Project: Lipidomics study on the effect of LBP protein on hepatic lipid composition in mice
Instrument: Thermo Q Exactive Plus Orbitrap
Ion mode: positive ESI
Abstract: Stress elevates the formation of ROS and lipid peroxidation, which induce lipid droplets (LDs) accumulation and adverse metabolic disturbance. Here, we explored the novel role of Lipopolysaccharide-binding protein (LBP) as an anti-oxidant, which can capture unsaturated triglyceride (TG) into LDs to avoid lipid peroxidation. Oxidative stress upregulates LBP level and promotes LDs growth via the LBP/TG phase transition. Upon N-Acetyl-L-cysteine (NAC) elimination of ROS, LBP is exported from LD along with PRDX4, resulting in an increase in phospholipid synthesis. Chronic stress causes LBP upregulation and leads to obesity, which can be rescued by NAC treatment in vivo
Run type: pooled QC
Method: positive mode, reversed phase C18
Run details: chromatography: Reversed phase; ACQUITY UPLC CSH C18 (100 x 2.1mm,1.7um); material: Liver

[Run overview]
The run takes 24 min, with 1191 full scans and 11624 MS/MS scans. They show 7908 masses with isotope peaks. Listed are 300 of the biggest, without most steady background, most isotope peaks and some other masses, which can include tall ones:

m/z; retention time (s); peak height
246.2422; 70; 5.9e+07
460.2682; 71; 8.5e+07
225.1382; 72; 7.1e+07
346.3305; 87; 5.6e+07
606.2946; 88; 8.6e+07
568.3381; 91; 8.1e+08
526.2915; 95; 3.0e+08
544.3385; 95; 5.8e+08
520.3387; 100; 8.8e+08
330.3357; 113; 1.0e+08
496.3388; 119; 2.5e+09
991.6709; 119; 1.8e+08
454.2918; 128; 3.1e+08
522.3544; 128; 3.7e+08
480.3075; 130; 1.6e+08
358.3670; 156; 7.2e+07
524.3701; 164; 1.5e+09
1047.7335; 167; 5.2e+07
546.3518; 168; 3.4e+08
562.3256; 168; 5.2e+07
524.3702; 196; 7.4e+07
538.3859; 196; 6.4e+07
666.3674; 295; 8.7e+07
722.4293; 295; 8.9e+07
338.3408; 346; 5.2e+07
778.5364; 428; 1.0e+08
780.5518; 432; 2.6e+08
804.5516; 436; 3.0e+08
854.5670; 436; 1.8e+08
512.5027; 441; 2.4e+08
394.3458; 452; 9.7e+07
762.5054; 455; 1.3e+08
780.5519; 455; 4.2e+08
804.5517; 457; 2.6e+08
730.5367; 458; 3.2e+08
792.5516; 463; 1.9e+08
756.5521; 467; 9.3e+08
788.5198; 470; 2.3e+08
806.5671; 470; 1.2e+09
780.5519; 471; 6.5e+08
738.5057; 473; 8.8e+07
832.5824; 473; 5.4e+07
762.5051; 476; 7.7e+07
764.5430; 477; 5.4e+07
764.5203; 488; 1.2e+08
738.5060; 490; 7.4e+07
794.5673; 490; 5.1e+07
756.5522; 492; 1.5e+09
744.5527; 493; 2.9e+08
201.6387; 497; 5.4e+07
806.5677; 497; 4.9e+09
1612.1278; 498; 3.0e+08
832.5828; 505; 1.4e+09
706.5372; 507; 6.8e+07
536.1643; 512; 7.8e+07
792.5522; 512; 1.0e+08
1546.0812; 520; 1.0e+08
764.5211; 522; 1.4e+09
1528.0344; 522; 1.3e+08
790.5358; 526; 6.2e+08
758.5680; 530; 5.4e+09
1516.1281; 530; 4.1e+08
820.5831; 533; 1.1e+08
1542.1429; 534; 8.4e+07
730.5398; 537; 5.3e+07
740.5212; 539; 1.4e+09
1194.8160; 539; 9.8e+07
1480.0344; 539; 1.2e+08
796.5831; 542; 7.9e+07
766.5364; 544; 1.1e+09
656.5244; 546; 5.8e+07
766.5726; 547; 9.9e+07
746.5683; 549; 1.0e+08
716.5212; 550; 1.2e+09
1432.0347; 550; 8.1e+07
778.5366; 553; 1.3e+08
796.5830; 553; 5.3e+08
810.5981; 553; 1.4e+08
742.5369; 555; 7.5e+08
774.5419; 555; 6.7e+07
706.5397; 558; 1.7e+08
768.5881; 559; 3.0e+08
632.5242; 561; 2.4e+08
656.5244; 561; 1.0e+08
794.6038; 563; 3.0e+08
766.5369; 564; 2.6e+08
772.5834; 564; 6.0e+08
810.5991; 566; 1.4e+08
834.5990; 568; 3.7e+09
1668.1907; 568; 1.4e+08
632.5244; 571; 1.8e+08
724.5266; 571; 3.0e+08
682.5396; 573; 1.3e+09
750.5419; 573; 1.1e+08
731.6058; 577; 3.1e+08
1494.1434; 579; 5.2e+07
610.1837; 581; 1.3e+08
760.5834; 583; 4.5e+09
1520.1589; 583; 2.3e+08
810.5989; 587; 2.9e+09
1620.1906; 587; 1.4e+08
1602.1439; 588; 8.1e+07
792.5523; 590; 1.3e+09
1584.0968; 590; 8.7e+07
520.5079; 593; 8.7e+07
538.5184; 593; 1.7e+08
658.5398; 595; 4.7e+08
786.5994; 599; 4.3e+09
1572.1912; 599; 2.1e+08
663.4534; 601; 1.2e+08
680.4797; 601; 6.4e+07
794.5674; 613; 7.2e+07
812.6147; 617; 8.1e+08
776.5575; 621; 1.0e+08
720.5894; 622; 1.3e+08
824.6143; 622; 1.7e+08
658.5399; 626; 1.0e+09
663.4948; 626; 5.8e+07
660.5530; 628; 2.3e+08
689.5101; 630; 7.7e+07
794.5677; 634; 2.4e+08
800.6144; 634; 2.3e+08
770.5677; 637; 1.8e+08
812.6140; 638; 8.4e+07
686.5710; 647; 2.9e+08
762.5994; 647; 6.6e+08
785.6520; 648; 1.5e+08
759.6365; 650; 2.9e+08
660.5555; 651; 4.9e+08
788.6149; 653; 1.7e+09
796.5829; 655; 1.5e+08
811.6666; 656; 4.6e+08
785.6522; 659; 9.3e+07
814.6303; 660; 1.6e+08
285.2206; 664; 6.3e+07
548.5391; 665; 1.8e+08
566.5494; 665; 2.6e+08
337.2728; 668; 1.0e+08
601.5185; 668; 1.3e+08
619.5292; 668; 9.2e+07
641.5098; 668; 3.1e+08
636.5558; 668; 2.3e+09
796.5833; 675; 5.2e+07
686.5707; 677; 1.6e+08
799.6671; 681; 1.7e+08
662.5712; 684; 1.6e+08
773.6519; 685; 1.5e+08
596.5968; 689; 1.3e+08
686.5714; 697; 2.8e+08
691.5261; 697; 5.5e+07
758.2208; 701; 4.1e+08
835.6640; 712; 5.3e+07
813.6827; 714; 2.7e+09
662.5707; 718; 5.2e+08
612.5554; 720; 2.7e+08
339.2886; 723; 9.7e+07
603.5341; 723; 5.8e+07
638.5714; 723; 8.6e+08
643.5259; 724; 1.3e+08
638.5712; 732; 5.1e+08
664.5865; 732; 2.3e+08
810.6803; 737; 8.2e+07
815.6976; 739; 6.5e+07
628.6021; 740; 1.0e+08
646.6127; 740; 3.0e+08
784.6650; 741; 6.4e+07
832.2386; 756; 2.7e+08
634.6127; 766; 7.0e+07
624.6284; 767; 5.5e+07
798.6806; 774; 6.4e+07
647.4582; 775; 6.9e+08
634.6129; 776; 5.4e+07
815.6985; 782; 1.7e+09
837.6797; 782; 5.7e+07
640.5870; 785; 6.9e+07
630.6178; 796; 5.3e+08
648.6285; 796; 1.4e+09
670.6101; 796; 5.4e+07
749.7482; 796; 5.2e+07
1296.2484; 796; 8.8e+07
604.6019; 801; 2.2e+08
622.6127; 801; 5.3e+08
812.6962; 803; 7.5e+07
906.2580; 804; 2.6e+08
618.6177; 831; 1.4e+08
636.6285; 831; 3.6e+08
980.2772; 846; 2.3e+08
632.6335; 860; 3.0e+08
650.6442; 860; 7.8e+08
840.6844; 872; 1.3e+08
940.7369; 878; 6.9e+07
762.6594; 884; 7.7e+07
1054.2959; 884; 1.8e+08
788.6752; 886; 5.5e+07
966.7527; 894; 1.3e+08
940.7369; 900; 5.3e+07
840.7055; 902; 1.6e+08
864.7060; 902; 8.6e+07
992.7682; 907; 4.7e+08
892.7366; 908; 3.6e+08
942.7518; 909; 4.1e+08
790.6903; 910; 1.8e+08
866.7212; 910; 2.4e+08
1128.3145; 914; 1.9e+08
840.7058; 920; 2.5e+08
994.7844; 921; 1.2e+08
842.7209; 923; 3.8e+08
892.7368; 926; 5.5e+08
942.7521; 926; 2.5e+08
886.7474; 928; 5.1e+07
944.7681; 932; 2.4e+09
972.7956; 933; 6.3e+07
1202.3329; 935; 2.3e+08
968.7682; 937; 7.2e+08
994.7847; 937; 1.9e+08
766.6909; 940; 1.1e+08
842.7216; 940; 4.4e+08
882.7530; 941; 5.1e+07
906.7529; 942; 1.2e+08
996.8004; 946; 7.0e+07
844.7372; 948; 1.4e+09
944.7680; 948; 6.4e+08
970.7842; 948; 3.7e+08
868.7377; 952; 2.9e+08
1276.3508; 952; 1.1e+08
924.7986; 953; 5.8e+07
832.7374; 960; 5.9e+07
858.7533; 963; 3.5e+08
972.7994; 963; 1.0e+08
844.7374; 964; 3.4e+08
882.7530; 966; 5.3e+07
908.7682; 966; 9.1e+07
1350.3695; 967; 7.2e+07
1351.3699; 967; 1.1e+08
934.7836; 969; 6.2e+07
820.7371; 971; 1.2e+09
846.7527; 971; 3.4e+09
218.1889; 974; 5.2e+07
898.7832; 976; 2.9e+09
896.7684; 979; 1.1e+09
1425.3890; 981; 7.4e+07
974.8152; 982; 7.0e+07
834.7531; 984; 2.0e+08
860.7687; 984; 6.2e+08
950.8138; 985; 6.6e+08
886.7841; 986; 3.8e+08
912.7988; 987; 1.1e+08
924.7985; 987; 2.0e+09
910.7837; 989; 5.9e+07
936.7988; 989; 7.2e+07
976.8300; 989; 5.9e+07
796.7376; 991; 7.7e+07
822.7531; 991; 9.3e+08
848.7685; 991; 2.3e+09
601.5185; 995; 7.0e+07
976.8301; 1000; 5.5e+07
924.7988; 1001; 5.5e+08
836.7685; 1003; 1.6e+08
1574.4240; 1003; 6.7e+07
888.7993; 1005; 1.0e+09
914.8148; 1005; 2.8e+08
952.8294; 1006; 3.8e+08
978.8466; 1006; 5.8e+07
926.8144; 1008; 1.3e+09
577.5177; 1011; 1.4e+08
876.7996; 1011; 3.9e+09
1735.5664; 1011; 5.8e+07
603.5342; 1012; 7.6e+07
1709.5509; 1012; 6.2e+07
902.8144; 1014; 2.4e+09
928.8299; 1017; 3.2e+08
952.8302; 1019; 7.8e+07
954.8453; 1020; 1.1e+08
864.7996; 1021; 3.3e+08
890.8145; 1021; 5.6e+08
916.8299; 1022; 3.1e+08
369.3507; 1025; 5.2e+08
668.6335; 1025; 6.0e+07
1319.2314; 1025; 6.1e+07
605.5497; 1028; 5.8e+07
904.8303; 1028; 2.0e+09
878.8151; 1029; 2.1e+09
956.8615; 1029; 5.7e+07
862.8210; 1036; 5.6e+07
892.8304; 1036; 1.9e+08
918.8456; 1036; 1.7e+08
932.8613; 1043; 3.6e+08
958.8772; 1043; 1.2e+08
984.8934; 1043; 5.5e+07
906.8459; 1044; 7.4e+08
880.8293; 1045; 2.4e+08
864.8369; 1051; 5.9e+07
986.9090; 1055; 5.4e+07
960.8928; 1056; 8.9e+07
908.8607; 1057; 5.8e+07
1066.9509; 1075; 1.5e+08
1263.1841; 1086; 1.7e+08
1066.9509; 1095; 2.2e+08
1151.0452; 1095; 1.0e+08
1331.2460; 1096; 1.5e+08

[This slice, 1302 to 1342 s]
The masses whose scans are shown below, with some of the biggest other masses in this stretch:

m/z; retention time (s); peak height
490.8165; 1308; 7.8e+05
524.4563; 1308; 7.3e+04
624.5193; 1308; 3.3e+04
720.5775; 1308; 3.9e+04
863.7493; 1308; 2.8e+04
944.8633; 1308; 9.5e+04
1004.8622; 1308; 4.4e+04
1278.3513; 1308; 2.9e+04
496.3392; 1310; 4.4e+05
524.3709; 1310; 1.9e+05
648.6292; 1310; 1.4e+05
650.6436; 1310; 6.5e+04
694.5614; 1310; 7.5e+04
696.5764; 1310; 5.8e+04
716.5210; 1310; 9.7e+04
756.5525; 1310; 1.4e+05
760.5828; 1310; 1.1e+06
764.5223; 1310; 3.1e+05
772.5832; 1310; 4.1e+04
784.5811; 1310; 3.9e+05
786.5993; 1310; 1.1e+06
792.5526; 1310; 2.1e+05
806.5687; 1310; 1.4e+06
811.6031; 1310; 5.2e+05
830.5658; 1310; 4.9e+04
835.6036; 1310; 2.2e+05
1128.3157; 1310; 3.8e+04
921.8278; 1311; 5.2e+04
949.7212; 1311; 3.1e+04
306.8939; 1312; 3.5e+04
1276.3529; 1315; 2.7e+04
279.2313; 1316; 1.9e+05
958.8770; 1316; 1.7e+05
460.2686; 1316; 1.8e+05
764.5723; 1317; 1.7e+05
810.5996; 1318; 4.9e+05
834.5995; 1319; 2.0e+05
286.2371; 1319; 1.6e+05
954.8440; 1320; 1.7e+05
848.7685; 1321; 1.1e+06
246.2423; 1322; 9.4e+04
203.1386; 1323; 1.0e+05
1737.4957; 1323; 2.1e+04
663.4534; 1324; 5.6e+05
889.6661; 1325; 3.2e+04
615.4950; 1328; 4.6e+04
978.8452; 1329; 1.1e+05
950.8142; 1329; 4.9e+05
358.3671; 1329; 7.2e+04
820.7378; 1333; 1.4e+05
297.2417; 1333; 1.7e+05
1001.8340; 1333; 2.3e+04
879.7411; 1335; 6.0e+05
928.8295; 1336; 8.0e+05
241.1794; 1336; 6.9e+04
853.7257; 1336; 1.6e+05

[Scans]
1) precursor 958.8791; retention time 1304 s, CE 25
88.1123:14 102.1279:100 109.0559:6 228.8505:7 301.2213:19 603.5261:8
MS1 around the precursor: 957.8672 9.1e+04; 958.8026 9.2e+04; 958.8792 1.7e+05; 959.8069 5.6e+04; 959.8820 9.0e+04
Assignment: Tentative composition C61H116NO6+. This scan alone may not settle the call.

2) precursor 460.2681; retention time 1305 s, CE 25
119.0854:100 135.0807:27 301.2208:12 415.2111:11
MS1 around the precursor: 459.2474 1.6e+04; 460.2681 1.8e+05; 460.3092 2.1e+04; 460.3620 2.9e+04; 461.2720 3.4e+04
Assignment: Tentative composition C26H38NO6+.
Assigned peaks:
  119.0854 C9H11+
  135.0807 C9H11O+
  415.2111 C24H31O6+ (C2H7N lost)

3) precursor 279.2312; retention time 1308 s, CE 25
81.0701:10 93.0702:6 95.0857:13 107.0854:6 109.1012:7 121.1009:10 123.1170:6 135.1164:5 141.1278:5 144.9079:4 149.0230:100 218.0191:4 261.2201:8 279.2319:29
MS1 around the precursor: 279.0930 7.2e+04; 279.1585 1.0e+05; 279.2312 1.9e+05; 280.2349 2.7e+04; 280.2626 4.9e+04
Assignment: Ion formula C18H31O2+; adduct and structure open. The spectrum may be mixed.

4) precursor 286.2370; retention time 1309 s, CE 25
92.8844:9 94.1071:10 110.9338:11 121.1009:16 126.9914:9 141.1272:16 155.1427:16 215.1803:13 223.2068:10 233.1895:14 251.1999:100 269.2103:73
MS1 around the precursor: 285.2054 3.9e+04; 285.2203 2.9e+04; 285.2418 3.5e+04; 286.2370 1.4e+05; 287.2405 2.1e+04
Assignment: Ion C16H32NO3+, likely [M+NH4]+ of C16H28O3; structure open.

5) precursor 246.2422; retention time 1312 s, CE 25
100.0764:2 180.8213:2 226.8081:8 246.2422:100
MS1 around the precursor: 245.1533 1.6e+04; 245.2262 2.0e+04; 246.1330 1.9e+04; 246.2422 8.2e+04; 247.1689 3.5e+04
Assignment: Tentative composition C14H32NO2+. This scan alone may not settle the call.

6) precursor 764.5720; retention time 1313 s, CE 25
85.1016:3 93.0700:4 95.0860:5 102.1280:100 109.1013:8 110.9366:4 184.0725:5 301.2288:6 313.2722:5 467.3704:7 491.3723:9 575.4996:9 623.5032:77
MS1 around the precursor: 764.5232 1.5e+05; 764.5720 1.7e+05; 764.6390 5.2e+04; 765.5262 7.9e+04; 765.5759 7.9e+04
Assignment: Small ions: 109.1013 C8H13+, 102.1280 C6H16N+. The spectrum may be mixed.

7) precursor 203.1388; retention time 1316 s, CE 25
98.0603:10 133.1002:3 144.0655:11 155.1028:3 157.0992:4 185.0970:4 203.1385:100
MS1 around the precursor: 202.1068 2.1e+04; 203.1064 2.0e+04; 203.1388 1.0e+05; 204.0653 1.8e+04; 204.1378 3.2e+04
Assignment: Ion formula C9H19N2O3+; adduct and structure open.
Candidates for C9H19N2O3 [M]+, with the chance of each:
  C[N+](C)(C)CCCC(=O)NCC(=O)O (in silico), p=9%
  C[N+](C)(C)CC(=O)NCCCC(=O)O (in silico), p=5%
  CC(NC(=O)CC[N+](C)(C)C)C(=O)O (in silico), p=3%
  something else, p=83%
Assigned peaks:
  98.0603 C5H8NO+ (C4H11NO2 lost)
  144.0655 C6H10NO3+ (C3H9N lost)
  203.1385 precursor

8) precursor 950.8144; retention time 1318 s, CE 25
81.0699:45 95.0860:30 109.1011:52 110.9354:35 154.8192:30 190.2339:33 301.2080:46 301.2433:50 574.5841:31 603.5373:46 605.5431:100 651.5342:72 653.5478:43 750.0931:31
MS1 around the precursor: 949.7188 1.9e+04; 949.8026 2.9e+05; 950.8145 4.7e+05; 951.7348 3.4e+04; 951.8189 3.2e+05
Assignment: triacylglycerol; TG 58:7; C61H104O6; [M+NH4]+.
Assigned peaks:
  81.0699 C6H9+
  95.0860 C7H11+
  109.1011 C8H13+
  603.5373 C39H71O4+
  651.5342 C43H71O4+

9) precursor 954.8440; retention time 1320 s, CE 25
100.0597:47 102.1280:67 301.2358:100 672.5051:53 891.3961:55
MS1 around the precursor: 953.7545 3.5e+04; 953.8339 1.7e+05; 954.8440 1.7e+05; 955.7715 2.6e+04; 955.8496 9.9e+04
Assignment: Tentative composition C61H112NO6+. This scan alone may not settle the call.

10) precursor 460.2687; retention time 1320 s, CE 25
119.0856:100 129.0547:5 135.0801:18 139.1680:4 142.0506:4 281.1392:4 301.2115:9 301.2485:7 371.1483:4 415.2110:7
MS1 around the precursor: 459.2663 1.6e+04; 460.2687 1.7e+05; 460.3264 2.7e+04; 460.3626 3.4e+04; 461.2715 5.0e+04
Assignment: Tentative composition C26H38NO6+. This scan alone may not settle the call.
Assigned peaks:
  119.0856 C9H11+
  129.0547 C6H9O3+
  135.0801 C9H11O+
  281.1392 C15H21O5+ (C11H17NO lost)
  415.2110 C24H31O6+ (C2H7N lost)

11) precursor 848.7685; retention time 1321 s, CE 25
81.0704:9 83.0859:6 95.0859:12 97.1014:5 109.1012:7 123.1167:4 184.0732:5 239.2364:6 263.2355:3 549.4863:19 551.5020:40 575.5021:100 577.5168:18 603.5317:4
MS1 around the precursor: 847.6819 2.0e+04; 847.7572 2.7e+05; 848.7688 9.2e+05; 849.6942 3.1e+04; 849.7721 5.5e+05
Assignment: Lipid: TG 50:2 (C53H98O6, [M+NH4]+).
Assigned peaks:
  81.0704 C6H9+
  83.0859 C6H11+
  95.0859 C7H11+
  97.1014 C7H13+
  109.1012 C8H13+
  123.1167 C9H15+
  239.2364 C16H31O+
  575.5021 C37H67O4+

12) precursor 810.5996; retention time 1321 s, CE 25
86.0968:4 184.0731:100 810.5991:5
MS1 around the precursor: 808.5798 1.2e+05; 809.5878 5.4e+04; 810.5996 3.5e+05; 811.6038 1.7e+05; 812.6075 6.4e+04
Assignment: Ion C46H85NO8P+, likely [M+H]+ of C46H84NO8P; structure open.
Assigned peaks:
  86.0968 C5H12N+
  184.0731 C5H15NO4P+
  810.5991 precursor

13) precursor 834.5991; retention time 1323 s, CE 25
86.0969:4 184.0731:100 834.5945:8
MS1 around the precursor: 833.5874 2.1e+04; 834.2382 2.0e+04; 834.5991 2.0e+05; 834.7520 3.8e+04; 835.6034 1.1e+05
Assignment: [M+H]+ of PC 40:6, C48H84NO8P (rule-based lipid annotation).
Assigned peaks:
  86.0969 C5H12N+
  184.0731 C5H15NO4P+
  834.5945 precursor

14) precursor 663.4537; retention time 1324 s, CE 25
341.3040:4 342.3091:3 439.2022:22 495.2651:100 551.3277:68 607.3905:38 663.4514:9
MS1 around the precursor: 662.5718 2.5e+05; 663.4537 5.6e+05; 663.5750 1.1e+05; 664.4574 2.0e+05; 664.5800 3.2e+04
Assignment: [M+H]+, C42H63O4P, c1cc(OP(=O)(Oc2ccc(C(C)(C)C)cc2C(C)(C)C)Oc2ccc(C(C)(C)C)cc2C(C)(C)C)c(C(C)(C)C)cc1C(C)(C)C, Tris(2,4-di-tert-butylphenyl)phosphate [level 2].
Assigned peaks:
  495.2651 C30H40O4P+ (C12H24 lost)
  551.3277 C34H48O4P+ (C8H16 lost)
  607.3905 C38H56O4P+ (C4H8 lost)
  663.4514 precursor

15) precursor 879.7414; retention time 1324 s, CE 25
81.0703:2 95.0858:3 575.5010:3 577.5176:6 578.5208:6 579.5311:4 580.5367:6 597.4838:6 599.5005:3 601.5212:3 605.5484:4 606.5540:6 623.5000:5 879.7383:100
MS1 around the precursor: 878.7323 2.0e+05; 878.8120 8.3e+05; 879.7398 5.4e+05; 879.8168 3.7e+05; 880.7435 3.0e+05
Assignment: Ion C55H100NaO6+, likely [M+Na]+ of C55H100O6; structure open. Likely class: Glycerolipids. This scan alone may not settle the call.
Assigned peaks:
  81.0703 C6H9+
  95.0858 C7H11+
  575.5010 C35H68NaO4+
  577.5176 C35H70NaO4+
  579.5311 C35H72NaO4+
  599.5005 C37H68NaO4+
  601.5212 C39H69O4+
  605.5484 C37H74NaO4+
  623.5000 C39H68NaO4+
  879.7383 precursor

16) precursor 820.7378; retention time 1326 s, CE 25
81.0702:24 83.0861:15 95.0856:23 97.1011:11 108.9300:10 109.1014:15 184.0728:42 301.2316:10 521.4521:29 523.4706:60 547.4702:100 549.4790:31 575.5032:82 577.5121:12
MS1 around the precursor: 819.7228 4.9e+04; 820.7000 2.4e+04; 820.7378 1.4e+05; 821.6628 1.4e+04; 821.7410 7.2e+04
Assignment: Lipid: TG 48:2 (C51H94O6, [M+NH4]+).
Assigned peaks:
  81.0702 C6H9+
  83.0861 C6H11+
  95.0856 C7H11+
  97.1011 C7H13+
  109.1014 C8H13+
  575.5032 C37H67O4+

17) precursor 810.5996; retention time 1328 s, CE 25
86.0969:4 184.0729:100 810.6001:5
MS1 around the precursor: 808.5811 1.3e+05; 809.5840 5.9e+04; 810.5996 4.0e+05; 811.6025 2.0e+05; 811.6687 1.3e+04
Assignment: Ion C46H85NO8P+, likely [M+H]+ of C46H84NO8P; structure open. Likely class: Glycerophospholipids.
Assigned peaks:
  184.0729 C5H15NO4P+
  810.6001 precursor

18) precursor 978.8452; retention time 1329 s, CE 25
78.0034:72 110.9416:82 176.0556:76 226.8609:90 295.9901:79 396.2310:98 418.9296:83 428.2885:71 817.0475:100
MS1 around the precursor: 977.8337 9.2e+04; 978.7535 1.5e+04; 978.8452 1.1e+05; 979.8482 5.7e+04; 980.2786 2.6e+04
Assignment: Tentative composition C63H112NO6+. Some main peaks are unassigned, so the spectrum may be mixed.

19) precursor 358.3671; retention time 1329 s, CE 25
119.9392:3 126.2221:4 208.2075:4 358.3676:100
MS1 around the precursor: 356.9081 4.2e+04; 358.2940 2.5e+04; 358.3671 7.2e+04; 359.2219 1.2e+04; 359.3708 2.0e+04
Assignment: Tentative composition C22H48NO2+. This scan alone may not settle the call.

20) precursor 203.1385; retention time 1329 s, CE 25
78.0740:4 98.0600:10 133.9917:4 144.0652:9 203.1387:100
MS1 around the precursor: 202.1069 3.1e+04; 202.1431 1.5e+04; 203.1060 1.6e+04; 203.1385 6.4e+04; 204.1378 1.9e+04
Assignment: Ion formula C9H19N2O3+; adduct and structure open.
Assigned peaks:
  98.0600 C5H8NO+ (C4H11NO2 lost)
  144.0652 C6H10NO3+ (C3H9N lost)
  203.1387 precursor

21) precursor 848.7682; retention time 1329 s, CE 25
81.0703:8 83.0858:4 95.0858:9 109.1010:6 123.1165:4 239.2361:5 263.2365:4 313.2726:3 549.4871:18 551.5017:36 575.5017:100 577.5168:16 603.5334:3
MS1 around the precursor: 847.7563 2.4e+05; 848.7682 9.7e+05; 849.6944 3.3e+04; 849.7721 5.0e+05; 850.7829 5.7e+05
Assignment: [M+NH4]+ of TG 50:2, C53H98O6 (rule-based lipid annotation).
Assigned peaks:
  81.0703 C6H9+
  83.0858 C6H11+
  95.0858 C7H11+
  109.1010 C8H13+
  123.1165 C9H15+
  263.2365 C18H31O+
  549.4871 C35H65O4+

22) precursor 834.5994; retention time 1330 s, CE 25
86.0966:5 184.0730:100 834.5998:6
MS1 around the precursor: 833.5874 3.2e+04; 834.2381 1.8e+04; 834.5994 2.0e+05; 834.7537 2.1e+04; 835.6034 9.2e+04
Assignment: PC 40:6, C48H84NO8P, [M+H]+; phosphatidylcholine by its class-specific fragments.
Assigned peaks:
  86.0966 C5H12N+
  184.0730 C5H15NO4P+
  834.5998 precursor

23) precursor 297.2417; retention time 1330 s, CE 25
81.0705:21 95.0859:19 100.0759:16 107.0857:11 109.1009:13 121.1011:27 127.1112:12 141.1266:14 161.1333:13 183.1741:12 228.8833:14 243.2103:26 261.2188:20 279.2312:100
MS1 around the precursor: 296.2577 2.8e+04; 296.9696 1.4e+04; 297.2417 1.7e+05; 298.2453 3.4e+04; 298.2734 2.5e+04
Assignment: Ion formula C18H33O3+; adduct and structure open.
Assigned peaks:
  81.0705 C6H9+
  95.0859 C7H11+
  107.0857 C8H11+ (C10H22O3 lost)
  109.1009 C8H13+ (C10H20O3 lost)
  121.1011 C9H13+ (C9H20O3 lost)
  127.1112 C8H15O+ (C10H18O2 lost)
  161.1333 C12H17+
  183.1741 C12H23O+ (C6H10O2 lost)
  243.2103 C18H27+ (3 H2O lost)
  279.2312 C18H31O2+ (H2O lost)

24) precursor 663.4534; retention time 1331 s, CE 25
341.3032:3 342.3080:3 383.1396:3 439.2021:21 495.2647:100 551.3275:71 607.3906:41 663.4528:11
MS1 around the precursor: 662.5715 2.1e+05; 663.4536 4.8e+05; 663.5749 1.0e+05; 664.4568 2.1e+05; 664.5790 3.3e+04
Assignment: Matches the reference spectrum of Tris(2,4-di-tert-butylphenyl)phosphate. Formula C42H63O4P, ion [M+H]+, structure O(c1ccc(C(C)(C)C)cc1C(C)(C)C)P(=O)(Oc1ccc(C(C)(C)C)cc1C(C)(C)C)Oc1ccc(C(C)(C)C)cc1C(C)(C)C.
Assigned peaks:
  495.2647 C30H40O4P+ (C12H24 lost)
  551.3275 C34H48O4P+ (C8H16 lost)
  607.3906 C38H56O4P+ (C4H8 lost)
  663.4528 precursor

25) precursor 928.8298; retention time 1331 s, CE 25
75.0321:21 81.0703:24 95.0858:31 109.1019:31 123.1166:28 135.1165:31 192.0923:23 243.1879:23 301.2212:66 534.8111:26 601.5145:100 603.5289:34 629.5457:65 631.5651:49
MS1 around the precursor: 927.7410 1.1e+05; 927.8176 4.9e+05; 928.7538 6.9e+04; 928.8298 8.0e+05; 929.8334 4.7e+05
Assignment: Ion formula C59H110NO6+; adduct and structure open.

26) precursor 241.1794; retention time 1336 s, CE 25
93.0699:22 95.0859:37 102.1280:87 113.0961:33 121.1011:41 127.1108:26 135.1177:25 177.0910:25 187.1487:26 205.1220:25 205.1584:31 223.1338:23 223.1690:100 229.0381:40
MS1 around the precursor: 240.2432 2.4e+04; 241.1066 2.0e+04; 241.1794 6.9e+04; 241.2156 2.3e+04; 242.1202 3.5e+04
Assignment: Ion formula C14H25O3+; adduct and structure open.
Assigned peaks:
  93.0699 C7H9+ (C7H16O3 lost)
  95.0859 C7H11+ (C7H14O3 lost)
  113.0961 C7H13O+ (C7H12O2 lost)
  121.1011 C9H13+ (C5H12O3 lost)
  135.1177 C10H15+ (C4H10O3 lost)
  187.1487 C14H19+ (3 H2O lost)
  205.1584 C14H21O+ (2 H2O lost)
  223.1690 C14H23O2+ (H2O lost)

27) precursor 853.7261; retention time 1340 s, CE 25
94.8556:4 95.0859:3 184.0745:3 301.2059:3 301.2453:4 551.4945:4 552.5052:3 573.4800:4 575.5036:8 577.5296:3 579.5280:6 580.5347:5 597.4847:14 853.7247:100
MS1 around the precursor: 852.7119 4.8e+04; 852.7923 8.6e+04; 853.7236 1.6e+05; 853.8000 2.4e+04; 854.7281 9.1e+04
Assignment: Tentative composition C53H98NaO6+. This scan alone may not settle the call.

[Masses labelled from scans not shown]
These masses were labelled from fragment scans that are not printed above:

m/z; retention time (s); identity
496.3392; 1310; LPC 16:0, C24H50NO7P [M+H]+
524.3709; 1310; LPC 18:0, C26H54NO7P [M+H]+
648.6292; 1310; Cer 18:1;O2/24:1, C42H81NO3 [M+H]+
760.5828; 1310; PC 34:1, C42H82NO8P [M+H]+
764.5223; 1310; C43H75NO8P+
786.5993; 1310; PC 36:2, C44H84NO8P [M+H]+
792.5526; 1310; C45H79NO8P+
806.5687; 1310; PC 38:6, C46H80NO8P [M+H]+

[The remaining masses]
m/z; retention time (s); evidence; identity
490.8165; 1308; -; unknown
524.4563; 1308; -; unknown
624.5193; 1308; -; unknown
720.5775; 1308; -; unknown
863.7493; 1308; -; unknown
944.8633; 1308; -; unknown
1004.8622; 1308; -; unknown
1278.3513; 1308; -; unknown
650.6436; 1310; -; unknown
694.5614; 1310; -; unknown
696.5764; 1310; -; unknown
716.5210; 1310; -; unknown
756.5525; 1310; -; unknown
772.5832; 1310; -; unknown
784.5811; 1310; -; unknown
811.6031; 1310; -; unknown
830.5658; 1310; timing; probably [M+2Na-H]+ of the molecule that gives 786.5993 (PC 36:2)
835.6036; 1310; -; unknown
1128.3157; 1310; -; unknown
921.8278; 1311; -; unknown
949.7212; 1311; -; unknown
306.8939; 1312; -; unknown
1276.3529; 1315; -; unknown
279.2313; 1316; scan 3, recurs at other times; probably C18H31O2+ (the spectrum may be mixed) (perhaps background, or a peak's tail)
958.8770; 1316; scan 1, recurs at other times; tentatively C61H116NO6+ (perhaps background, or a peak's tail)
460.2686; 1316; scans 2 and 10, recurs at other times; tentatively C26H38NO6+ (perhaps background, or a peak's tail)
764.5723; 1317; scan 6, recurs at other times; unknown (perhaps background, or a peak's tail)
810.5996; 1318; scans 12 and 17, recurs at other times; probably C46H84NO8P [M+H]+ (perhaps background, or a peak's tail)
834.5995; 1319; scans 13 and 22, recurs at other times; PC 40:6, C48H84NO8P [M+H]+ (perhaps background, or a peak's tail)
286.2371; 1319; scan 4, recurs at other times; probably C16H28O3 [M+NH4]+ (perhaps background, or a peak's tail)
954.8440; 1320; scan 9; tentatively C61H112NO6+
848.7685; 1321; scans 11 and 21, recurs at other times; TG 50:2, C53H98O6 [M+NH4]+ (perhaps background, or a peak's tail)
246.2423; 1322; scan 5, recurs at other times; tentatively C14H32NO2+ (perhaps background, or a peak's tail)
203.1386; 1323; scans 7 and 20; C9H19N2O3+
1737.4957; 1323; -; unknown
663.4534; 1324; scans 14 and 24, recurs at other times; putatively Tris(2,4-di-tert-butylphenyl)phosphate, C42H63O4P [M+H]+, usually a lab contaminant (perhaps background, or a peak's tail)
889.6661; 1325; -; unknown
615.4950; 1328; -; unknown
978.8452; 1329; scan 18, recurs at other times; tentatively C63H112NO6+ (the spectrum may be mixed) (perhaps background, or a peak's tail)
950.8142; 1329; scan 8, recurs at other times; TG 58:7, C61H104O6 [M+NH4]+ (perhaps background, or a peak's tail)
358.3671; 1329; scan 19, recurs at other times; tentatively C22H48NO2+ (perhaps background, or a peak's tail)
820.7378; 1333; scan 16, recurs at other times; TG 48:2, C51H94O6 [M+NH4]+ (perhaps background, or a peak's tail)
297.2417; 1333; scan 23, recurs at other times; C18H33O3+ (perhaps background, or a peak's tail)
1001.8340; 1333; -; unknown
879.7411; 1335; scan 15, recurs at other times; probably C55H100O6 [M+Na]+ (perhaps background, or a peak's tail)
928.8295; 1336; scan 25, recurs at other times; probably C59H110NO6+ (perhaps background, or a peak's tail)
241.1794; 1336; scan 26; C14H25O3+
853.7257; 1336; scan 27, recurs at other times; tentatively C53H98NaO6+ (perhaps background, or a peak's tail)

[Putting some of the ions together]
- At 1310 s, 2 masses probably come from one molecule, PC 36:2 (C44H84NO8P): 786.5993 [M+H]+ and 830.5658 [M+2Na-H]+.